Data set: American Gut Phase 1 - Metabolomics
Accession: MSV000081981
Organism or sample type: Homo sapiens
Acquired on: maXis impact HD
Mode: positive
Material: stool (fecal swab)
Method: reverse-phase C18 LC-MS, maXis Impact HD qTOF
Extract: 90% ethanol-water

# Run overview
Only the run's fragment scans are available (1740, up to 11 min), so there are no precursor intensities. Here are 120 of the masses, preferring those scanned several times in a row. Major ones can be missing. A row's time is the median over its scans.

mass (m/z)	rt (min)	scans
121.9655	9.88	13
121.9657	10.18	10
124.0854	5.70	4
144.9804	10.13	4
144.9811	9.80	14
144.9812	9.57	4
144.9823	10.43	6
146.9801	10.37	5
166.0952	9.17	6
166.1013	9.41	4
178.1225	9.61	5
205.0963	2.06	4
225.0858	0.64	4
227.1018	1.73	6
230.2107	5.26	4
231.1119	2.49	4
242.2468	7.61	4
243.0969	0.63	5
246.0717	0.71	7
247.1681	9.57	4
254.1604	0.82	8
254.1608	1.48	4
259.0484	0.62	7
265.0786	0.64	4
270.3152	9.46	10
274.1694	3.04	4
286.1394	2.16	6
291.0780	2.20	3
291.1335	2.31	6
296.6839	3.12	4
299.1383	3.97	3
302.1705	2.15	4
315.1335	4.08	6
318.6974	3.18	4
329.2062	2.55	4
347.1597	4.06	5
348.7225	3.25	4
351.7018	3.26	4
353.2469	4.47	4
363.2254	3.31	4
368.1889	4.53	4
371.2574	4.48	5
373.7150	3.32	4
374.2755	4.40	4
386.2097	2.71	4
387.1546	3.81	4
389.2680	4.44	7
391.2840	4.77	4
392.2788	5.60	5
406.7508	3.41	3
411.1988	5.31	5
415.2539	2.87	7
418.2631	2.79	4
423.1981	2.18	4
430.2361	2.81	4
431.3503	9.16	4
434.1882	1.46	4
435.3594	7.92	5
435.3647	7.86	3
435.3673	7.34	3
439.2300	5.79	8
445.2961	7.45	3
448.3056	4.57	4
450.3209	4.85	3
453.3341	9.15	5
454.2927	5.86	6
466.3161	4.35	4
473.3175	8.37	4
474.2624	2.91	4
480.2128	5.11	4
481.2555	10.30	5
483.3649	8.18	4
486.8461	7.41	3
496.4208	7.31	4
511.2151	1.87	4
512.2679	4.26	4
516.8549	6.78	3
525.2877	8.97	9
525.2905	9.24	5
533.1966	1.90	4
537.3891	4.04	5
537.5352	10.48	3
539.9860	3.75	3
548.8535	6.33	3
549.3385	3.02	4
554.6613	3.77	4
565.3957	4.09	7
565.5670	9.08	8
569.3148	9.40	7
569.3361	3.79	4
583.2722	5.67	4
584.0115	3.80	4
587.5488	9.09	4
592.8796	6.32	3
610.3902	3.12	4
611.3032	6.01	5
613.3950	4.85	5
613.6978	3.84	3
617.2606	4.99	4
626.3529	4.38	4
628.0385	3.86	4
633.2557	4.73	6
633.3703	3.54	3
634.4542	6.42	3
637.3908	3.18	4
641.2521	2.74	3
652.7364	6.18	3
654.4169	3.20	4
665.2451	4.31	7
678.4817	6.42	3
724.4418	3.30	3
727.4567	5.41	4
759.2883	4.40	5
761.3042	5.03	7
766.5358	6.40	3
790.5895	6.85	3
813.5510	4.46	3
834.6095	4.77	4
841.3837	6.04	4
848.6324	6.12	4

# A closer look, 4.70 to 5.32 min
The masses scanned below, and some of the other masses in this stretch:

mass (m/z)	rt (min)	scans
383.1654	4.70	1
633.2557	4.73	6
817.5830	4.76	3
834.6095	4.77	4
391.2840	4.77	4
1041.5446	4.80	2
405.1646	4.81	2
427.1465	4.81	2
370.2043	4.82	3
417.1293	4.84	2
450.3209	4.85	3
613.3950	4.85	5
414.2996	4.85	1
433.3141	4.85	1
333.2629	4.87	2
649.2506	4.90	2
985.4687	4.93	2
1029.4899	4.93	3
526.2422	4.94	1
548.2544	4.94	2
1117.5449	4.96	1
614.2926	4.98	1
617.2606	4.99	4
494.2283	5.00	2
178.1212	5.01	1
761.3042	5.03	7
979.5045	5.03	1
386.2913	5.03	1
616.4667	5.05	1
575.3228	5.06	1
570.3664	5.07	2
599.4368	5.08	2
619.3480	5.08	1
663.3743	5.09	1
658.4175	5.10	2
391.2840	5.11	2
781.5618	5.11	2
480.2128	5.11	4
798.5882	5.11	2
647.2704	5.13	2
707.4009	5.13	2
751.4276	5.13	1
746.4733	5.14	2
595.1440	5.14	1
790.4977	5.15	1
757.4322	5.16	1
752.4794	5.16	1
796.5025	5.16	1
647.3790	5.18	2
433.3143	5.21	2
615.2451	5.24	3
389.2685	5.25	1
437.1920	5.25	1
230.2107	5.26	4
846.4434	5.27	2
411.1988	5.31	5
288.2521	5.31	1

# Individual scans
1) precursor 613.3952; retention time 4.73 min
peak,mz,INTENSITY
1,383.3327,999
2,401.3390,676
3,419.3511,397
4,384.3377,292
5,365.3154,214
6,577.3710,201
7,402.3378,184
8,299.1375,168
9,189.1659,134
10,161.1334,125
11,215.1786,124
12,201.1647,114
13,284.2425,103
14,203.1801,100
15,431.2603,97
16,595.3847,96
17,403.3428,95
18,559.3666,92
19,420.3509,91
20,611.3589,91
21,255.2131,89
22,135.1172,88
The ion is C33H57O10+. A better scan would help confirm this.

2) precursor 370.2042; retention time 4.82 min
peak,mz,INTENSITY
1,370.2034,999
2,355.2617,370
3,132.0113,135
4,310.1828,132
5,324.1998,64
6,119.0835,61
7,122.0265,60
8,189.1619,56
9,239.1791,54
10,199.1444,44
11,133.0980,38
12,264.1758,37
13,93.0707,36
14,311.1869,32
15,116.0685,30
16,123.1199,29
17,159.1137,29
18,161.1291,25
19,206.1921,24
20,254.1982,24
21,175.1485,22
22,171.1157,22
Tentative composition C19H32NO4S+. A better scan would help confirm this.

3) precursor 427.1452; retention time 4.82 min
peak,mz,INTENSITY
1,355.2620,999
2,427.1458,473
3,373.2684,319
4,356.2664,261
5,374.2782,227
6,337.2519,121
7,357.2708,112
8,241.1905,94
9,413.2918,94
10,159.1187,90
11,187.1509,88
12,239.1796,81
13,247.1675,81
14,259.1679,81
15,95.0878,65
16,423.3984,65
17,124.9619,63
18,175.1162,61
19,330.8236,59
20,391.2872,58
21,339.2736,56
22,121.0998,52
The ion is C20H24N2NaO7+. Another ion of the same compound would help confirm this. Much of the strong signal is not assigned to this ion.

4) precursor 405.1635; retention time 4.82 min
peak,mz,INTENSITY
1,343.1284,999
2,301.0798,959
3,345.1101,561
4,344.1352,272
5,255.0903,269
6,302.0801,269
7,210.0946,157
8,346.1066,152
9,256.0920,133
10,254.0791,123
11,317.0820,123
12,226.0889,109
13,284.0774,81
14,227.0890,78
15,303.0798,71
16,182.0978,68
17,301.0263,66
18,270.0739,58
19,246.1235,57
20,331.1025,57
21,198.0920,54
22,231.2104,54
C20H25N2O7+; most likely C20H24N2O7 as [M+H]+. No structure assigned. Likely class: Benzene and substituted derivatives.
Structure candidates for C20H24N2O7 [M+H]+, most likely first: 18% CC1=C(C(=O)OCCO)C(c2cccc([N+](=O)[O-])c2)C(C(=O)OC(C)C)=C(C)N1 | 3% CCCOC(=O)C1=C(C)NC(C)=C(C(=O)OCCO)C1c1cccc([N+](=O)[O-])c1 (in silico) | 79% not listed
Annotated peaks: 227.0890 = C11H15O5+ | 254.0791 = C15H12NO3+ | 255.0903 = C18H11N2+ | 270.0739 = C15H12NO4+ | 301.0798 = C15H13N2O5+ | 302.0801 = C19H12NO3+ | 343.1284 = C18H19N2O5+ loss of C2H6O2 | 344.1352 = C18H20N2O5+•

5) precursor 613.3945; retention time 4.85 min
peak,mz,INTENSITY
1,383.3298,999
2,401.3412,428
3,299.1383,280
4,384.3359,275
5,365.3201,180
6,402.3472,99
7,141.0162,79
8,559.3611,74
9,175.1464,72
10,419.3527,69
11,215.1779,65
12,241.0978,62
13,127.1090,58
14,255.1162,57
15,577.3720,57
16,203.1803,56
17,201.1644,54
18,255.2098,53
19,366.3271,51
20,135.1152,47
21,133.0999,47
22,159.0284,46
C33H57O10+; most likely C33H56O10 as [M+H]+. No structure assigned. Likely class: Steroids and steroid derivatives.
Annotated peaks: 133.0999 = C10H13+ | 135.1152 = C10H15+ | 159.0284 = C6H7O5+ | 175.1464 = C13H19+ | 215.1779 = C16H23+ | 255.1162 = C20H15+ | 255.2098 = C19H27+ | 383.3298 = C27H43O+ | 401.3412 = C27H45O2+ | 559.3611 = C33H51O7+ loss of 3 H2O | 577.3720 = C33H53O8+ loss of 2 H2O

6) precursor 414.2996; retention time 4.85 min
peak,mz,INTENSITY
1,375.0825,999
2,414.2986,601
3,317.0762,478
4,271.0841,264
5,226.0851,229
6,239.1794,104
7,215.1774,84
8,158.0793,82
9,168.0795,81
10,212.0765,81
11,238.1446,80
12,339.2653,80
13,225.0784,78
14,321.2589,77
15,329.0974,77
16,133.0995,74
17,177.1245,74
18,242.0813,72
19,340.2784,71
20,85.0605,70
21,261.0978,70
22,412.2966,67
The ion is C26H40NO3+. A better scan would help confirm this. Much of the strong signal is not assigned to this ion.

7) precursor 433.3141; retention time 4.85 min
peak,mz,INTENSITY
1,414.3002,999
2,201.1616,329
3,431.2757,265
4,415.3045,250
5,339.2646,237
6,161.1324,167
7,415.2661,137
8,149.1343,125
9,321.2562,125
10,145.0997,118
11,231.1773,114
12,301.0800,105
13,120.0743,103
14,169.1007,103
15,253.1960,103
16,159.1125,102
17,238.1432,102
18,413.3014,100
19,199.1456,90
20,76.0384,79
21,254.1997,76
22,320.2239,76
Tentative composition C23H45O7+. May be an in-source fragment.

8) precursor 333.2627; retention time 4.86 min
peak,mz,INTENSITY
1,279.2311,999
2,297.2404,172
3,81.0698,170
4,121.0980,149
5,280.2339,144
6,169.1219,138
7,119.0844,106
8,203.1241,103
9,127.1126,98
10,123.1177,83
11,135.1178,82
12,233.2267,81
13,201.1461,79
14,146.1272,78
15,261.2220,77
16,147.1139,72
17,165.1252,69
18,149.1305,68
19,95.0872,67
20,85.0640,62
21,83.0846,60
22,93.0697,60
The ion is C18H37O5+. A better scan would help confirm this.
Annotated peaks: 81.0698 = C6H9+ | 83.0846 = C6H11+ | 85.0640 = C5H9O+ | 93.0697 = C7H9+ | 119.0844 = C9H11+ | 169.1219 = C10H17O2+ | 279.2311 = C18H31O2+ loss of 3 H2O | 297.2404 = C18H33O3+ loss of 2 H2O

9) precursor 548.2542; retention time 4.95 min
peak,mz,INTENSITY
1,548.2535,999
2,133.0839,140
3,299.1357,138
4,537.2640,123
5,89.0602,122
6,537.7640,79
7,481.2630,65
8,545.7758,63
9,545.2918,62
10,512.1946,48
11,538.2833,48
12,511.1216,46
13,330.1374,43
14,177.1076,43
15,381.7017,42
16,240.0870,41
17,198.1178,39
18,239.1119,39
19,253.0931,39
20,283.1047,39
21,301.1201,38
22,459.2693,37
Small ions: 89.0602 C4H9O2+. Possible markers: 89.0602 (polyethylene glycol unit).

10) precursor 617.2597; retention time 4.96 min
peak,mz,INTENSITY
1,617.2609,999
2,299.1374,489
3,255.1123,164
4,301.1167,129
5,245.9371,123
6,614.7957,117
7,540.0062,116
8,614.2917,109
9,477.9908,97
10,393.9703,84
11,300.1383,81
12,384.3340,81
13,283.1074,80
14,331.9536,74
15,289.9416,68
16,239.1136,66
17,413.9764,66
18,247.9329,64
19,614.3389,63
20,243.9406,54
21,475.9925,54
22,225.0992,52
C33H37N4O8+; most likely C33H36N4O8 as [M+H]+. No structure assigned.

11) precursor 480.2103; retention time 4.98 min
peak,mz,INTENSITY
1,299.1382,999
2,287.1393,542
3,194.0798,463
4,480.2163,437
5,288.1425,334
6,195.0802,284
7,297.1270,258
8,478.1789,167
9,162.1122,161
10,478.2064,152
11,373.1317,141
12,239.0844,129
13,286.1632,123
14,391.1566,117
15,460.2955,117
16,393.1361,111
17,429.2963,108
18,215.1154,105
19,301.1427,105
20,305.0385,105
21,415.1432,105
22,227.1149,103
Tentative composition C26H30N3O6+. A better scan would help confirm this.
Annotated peaks: 162.1122 = C7H16NO3+ | 194.0798 = C10H12NO3+ | 195.0802 = C14H11O+ | 227.1149 = C11H17NO4+• | 239.0844 = C19H11+ | 286.1632 = C14H24NO5+ | 287.1393 = C16H19N2O3+ | 288.1425 = C13H22NO6+ | 297.1270 = C22H17O+ | 299.1382 = C17H19N2O3+ | 393.1361 = C26H19NO3+•

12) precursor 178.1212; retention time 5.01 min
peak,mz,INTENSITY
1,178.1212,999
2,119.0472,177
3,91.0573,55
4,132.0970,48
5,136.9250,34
The ion is C11H16NO+. A better scan would help confirm this.

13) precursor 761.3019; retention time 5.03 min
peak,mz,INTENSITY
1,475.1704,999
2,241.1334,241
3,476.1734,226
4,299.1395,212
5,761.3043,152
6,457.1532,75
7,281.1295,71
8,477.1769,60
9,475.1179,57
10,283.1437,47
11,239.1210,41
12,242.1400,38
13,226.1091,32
Tentative composition C39H45N4O12+.
Structure candidates for C39H44N4O12 [M+H]+, most likely first: 16% Bilirubin glucuronide, C=CC1=C(C)C(=Cc2[nH]c(Cc3[nH]c(C=C4NC(=O)C(C)=C4C=C)c(C)c3CCC(=O)O)c(CCC(=O)OC3OC(C(=O)O)C(O)C(O)C3O)c2C)NC1=O | 6% C=CC1=C(C)C(=Cc2[nH]c(Cc3c(CCC(=O)O)c(C)c(C=C4NC(=O)C(C)=C4C=C)n3C3OC(C(=O)O)C(O)C(O)C3O)c(CCC(=O)O)c2C)NC1=O (in silico) | 5% mono(glucosyluronic acid)bilirubin, C=CC1=C(C)C(=Cc2[nH]c(Cc3[nH]c(C=C4NC(=O)C(C)=C4C=C)c(C)c3CCC(=O)OC3OC(C(=O)O)C(O)C(O)C3O)c(CCC(=O)O)c2C)NC1=O | 3% C=CC1=C(C)C(=Cc2[nH]c(Cc3[nH]c(C=C4NC(=O)C(C)=C4C=C)c(C)c3CCC(=O)O)c(CCC(=O)OC3C(O)C(O)OC(C(=O)O)C3O)c2C)NC1=O | 70% not listed
Annotated peaks: 241.1334 = C15H17N2O+ | 281.1295 = C22H17+ | 283.1437 = C17H19N2O2+ | 299.1395 = C20H17N3+• | 457.1532 = C18H25N4O10+ | 761.3043 = precursor

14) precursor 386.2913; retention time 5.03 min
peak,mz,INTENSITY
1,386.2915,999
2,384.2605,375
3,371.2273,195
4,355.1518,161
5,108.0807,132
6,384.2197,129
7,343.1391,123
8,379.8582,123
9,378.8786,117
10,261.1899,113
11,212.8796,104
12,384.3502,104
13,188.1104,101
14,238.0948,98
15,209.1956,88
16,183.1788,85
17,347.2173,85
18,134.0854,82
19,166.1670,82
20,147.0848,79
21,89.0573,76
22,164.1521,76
Small ions: 108.0807 C7H10N+.

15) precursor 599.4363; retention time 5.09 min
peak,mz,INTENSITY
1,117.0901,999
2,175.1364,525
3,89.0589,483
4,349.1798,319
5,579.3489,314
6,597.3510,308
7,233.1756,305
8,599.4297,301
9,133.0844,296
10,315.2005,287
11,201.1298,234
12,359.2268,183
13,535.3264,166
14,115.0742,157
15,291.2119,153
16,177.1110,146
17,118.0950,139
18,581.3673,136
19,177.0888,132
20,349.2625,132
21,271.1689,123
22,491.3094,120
Tentatively PPG (10), CC(O)COC(C)COC(C)COC(C)COC(C)COC(C)COC(C)COC(C)COC(C)COC(C)CO (C30H62O11, [M+H]+).

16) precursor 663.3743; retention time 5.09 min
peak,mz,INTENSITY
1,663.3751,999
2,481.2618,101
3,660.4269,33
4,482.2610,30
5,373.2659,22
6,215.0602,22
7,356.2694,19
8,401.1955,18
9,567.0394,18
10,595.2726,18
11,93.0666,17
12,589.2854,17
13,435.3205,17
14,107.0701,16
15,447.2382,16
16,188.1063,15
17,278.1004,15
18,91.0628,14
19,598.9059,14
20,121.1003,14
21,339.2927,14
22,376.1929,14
Small ions: 121.1003 C9H13+, 107.0701 C4H11O3+.

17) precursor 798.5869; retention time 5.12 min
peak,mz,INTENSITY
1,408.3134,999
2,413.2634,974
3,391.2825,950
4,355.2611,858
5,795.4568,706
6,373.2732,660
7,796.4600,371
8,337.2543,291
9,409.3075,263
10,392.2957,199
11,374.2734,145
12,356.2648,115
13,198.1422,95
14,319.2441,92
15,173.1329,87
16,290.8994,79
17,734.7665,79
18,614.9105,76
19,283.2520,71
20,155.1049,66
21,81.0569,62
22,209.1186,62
Tentative composition C48H80NO8+. Another ion of the same compound would help confirm this.

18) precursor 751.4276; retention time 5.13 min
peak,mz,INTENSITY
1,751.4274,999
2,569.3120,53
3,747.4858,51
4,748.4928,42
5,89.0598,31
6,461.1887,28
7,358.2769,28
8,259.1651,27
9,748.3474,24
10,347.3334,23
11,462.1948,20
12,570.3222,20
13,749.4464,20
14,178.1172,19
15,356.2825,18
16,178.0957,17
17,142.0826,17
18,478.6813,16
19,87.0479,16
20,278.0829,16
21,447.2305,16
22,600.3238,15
Small ions: 89.0598 C4H9O2+. Possible markers: 89.0598 (polyethylene glycol unit).

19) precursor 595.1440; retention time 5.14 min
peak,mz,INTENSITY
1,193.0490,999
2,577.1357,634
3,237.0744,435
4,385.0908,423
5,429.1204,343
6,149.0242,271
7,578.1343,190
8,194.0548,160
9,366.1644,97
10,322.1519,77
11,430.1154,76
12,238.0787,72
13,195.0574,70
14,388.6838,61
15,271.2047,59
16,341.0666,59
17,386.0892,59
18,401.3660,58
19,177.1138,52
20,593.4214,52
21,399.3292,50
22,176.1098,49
C30H27O13+; most likely C30H26O13 as [M+H]+. No structure assigned. A better scan would help confirm this.
Structure candidates for C30H26O13 [M+H]+, most likely first: 31% O=C(O)c1ccc(C(=O)OCCOC(=O)c2ccc(C(=O)OCCOC(=O)c3ccc(C(=O)OCCO)cc3)cc2)cc1 | 8% O=C(O)c1ccc(C(=O)OCCOCCOCCOC(=O)c2ccc(C(=O)OC(=O)c3cccc(C(=O)O)c3)cc2)cc1 | 61% not listed
Annotated peaks: 193.0490 = C10H9O4+ | 237.0744 = C12H13O5+ | 385.0908 = C20H17O8+

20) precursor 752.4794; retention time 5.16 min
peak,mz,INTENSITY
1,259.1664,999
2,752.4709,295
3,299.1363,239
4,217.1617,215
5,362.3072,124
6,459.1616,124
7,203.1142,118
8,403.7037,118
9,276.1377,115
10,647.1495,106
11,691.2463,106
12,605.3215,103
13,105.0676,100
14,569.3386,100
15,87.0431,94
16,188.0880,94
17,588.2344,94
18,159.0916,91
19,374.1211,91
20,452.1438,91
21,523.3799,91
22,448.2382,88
Small ions: 87.0431 C4H7O2+.

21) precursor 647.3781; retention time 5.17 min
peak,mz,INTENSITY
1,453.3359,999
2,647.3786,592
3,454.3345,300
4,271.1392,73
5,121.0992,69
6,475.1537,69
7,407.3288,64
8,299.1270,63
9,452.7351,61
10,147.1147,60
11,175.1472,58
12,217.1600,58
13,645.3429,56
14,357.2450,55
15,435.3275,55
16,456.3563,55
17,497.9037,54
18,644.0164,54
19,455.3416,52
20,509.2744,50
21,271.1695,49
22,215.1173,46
C36H55O10+; most likely C36H54O10 as [M+H]+. No structure assigned.
Structure candidates for C36H54O10 [M+H]+, most likely first: 20% CC1(C(=O)O)CCC2(C)CCC3(C)C(=CC(=O)C4C5(C)CCC(OC6OC(C(=O)O)C(O)C(O)C6O)C(C)(C)C5CCC43C)C2C1 | 5% CC1(C)CCC2(C(=O)O)CCC3(C)C(=CCC4C5(C)CCC(OC6OC7C(O)C(=O)OC7C6O)C(C)(CO)C5CCC43C)C2C1O | 75% not listed
Annotated peaks: 175.1472 = C13H19+ | 271.1695 = C18H23O2+ | 299.1270 = C18H19O4+ | 407.3288 = C29H43O+ | 435.3275 = C23H47O7+ | 453.3359 = C30H45O3+ | 509.2744 = C27H41O9+ | 647.3786 = precursor

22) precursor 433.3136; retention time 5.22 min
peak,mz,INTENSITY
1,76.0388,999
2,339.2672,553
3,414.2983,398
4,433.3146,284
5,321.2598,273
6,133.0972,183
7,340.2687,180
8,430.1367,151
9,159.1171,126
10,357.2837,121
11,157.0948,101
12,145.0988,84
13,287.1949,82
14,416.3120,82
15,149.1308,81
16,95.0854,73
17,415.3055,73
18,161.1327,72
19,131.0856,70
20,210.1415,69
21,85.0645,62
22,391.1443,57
Small ions: 149.1308 C11H17+, 131.0856 C10H11+, 95.0854 C7H11+, 76.0388 C2H6NO2+.

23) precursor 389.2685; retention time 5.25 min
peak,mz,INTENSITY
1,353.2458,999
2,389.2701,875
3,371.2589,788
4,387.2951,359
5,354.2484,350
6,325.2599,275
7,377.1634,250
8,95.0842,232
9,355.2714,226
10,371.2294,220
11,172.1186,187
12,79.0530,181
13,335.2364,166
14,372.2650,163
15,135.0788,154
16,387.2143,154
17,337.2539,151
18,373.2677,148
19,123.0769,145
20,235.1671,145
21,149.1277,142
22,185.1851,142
Neutral losses: 2 H2O to 353.2458, 3 H2O to 335.2364. Small ions: 149.1277 C6H17N2O2+, 95.0842 C7H11+, 79.0530 C6H7+.

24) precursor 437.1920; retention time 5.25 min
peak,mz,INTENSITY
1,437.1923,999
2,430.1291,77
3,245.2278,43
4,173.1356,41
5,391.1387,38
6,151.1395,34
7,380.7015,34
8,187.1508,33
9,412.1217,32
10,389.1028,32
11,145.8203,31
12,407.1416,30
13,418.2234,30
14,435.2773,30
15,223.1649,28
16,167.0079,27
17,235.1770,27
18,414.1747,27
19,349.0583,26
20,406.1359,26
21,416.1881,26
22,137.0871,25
Tentative composition C24H30NaO6+. A better scan would help confirm this.

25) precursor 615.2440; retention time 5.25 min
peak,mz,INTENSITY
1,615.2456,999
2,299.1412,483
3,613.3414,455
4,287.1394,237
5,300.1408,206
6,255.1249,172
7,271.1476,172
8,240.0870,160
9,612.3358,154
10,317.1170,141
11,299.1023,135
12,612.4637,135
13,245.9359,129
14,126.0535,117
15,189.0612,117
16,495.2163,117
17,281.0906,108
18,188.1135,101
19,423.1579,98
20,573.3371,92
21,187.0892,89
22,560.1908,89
Tentative composition C33H35N4O8+. A better scan would help confirm this.
Annotated peaks: 126.0535 = C6H8NO2+ | 189.0612 = C5H9N4O4+ | 240.0870 = C14H12N2O2+• | 255.1249 = C16H17NO2+• | 281.0906 = C16H13N2O3+ | 287.1394 = C19H17N3+• | 299.1023 = C16H15N2O4+ | 299.1412 = C22H19O+ | 300.1408 = C12H20N4O5+• | 317.1170 = C21H17O3+ | 423.1579 = C28H23O4+ | 560.1908 = C29H28N4O8+• | 615.2456 = precursor

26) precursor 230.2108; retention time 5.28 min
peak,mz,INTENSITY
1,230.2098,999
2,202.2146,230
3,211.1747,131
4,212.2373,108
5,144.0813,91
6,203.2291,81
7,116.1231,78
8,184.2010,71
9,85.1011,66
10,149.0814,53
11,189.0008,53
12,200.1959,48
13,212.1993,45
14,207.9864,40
Tentative composition C13H28NO2+.

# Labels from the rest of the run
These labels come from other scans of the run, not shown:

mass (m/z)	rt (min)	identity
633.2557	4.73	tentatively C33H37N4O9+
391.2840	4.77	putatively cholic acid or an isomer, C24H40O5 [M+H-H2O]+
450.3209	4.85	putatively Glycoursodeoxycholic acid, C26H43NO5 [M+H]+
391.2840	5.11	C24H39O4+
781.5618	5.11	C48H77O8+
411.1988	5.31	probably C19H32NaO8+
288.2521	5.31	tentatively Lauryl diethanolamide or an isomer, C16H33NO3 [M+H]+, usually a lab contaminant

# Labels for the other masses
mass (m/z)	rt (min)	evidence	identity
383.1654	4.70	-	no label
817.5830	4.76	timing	probably [2M+H]+ of the molecule that gives 391.2840 (putatively cholic acid or an isomer)
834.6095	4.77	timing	probably [2M+NH4]+ of the molecule that gives 391.2840 (putatively cholic acid or an isomer)
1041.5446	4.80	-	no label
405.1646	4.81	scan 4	probably C20H24N2O7 [M+H]+
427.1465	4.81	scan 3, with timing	probably [M+Na]+ of the molecule that gives 405.1646 (C20H24N2O7)
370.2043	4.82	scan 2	tentatively C19H32NO4S+
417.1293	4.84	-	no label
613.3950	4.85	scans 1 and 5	probably C33H56O10 [M+H]+
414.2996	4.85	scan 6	probably C26H40NO3+ (the spectrum may be mixed)
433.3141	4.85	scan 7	tentatively C23H45O7+
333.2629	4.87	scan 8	probably C18H37O5+
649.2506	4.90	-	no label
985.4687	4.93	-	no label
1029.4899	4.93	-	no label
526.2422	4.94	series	likely an ethoxylated polymer, one of a series with steps of C2H4O
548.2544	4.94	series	likely an ethoxylated polymer, one of a series with steps of C2H4O
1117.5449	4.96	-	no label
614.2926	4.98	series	likely an ethoxylated polymer, one of a series with steps of C2H4O
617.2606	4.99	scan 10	probably C33H36N4O8 [M+H]+
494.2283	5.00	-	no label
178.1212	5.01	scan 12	probably C11H16NO+
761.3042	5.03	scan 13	tentatively C39H45N4O12+
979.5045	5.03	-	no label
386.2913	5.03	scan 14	no label
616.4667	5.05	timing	probably [M+NH4]+ of the molecule that gives 599.4368 (tentatively PPG (10)), usually a lab contaminant
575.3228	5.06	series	likely an ethoxylated polymer, one of a series with steps of C2H4O
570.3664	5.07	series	likely an ethoxylated polymer, one of a series with steps of C2H4O
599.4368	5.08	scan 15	tentatively PPG (10), C30H62O11 [M+H]+, usually a lab contaminant
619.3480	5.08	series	likely an ethoxylated polymer, one of a series with steps of C2H4O
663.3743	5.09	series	likely an ethoxylated polymer, one of a series with steps of C2H4O
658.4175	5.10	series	likely an ethoxylated polymer, one of a series with steps of C2H4O
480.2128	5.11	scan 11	tentatively C26H30N3O6+
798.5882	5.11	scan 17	tentatively C48H80NO8+
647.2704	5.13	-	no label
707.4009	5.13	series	likely an ethoxylated polymer, one of a series with steps of C2H4O
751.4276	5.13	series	likely an ethoxylated polymer, one of a series with steps of C2H4O
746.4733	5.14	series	likely an ethoxylated polymer, one of a series with steps of C2H4O
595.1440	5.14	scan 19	probably C30H26O13 [M+H]+
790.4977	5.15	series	likely an ethoxylated polymer, one of a series with steps of C2H4O
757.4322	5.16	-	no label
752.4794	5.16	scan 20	no label
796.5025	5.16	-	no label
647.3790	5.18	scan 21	probably C36H54O10 [M+H]+
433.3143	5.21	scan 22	no label
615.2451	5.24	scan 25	tentatively C33H35N4O8+
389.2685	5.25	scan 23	no label
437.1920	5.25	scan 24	tentatively C24H30NaO6+
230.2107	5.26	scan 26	tentatively C13H28NO2+
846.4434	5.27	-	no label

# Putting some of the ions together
- At 4.77 min, 3 masses probably come from one molecule, putatively cholic acid or an isomer (C24H40O5): 391.2840 [M+H-H2O]+, 817.5830 [2M+H]+ and 834.6095 [2M+NH4]+.
- At 4.81 min, 2 masses probably come from one molecule, C20H24N2O7: 405.1646 [M+H]+ and 427.1465 [M+Na]+.
- At 5.08 min, 2 masses probably come from one molecule, tentatively PPG (10) (C30H62O11), usually a lab contaminant: 599.4368 [M+H]+ and 616.4667 [M+NH4]+.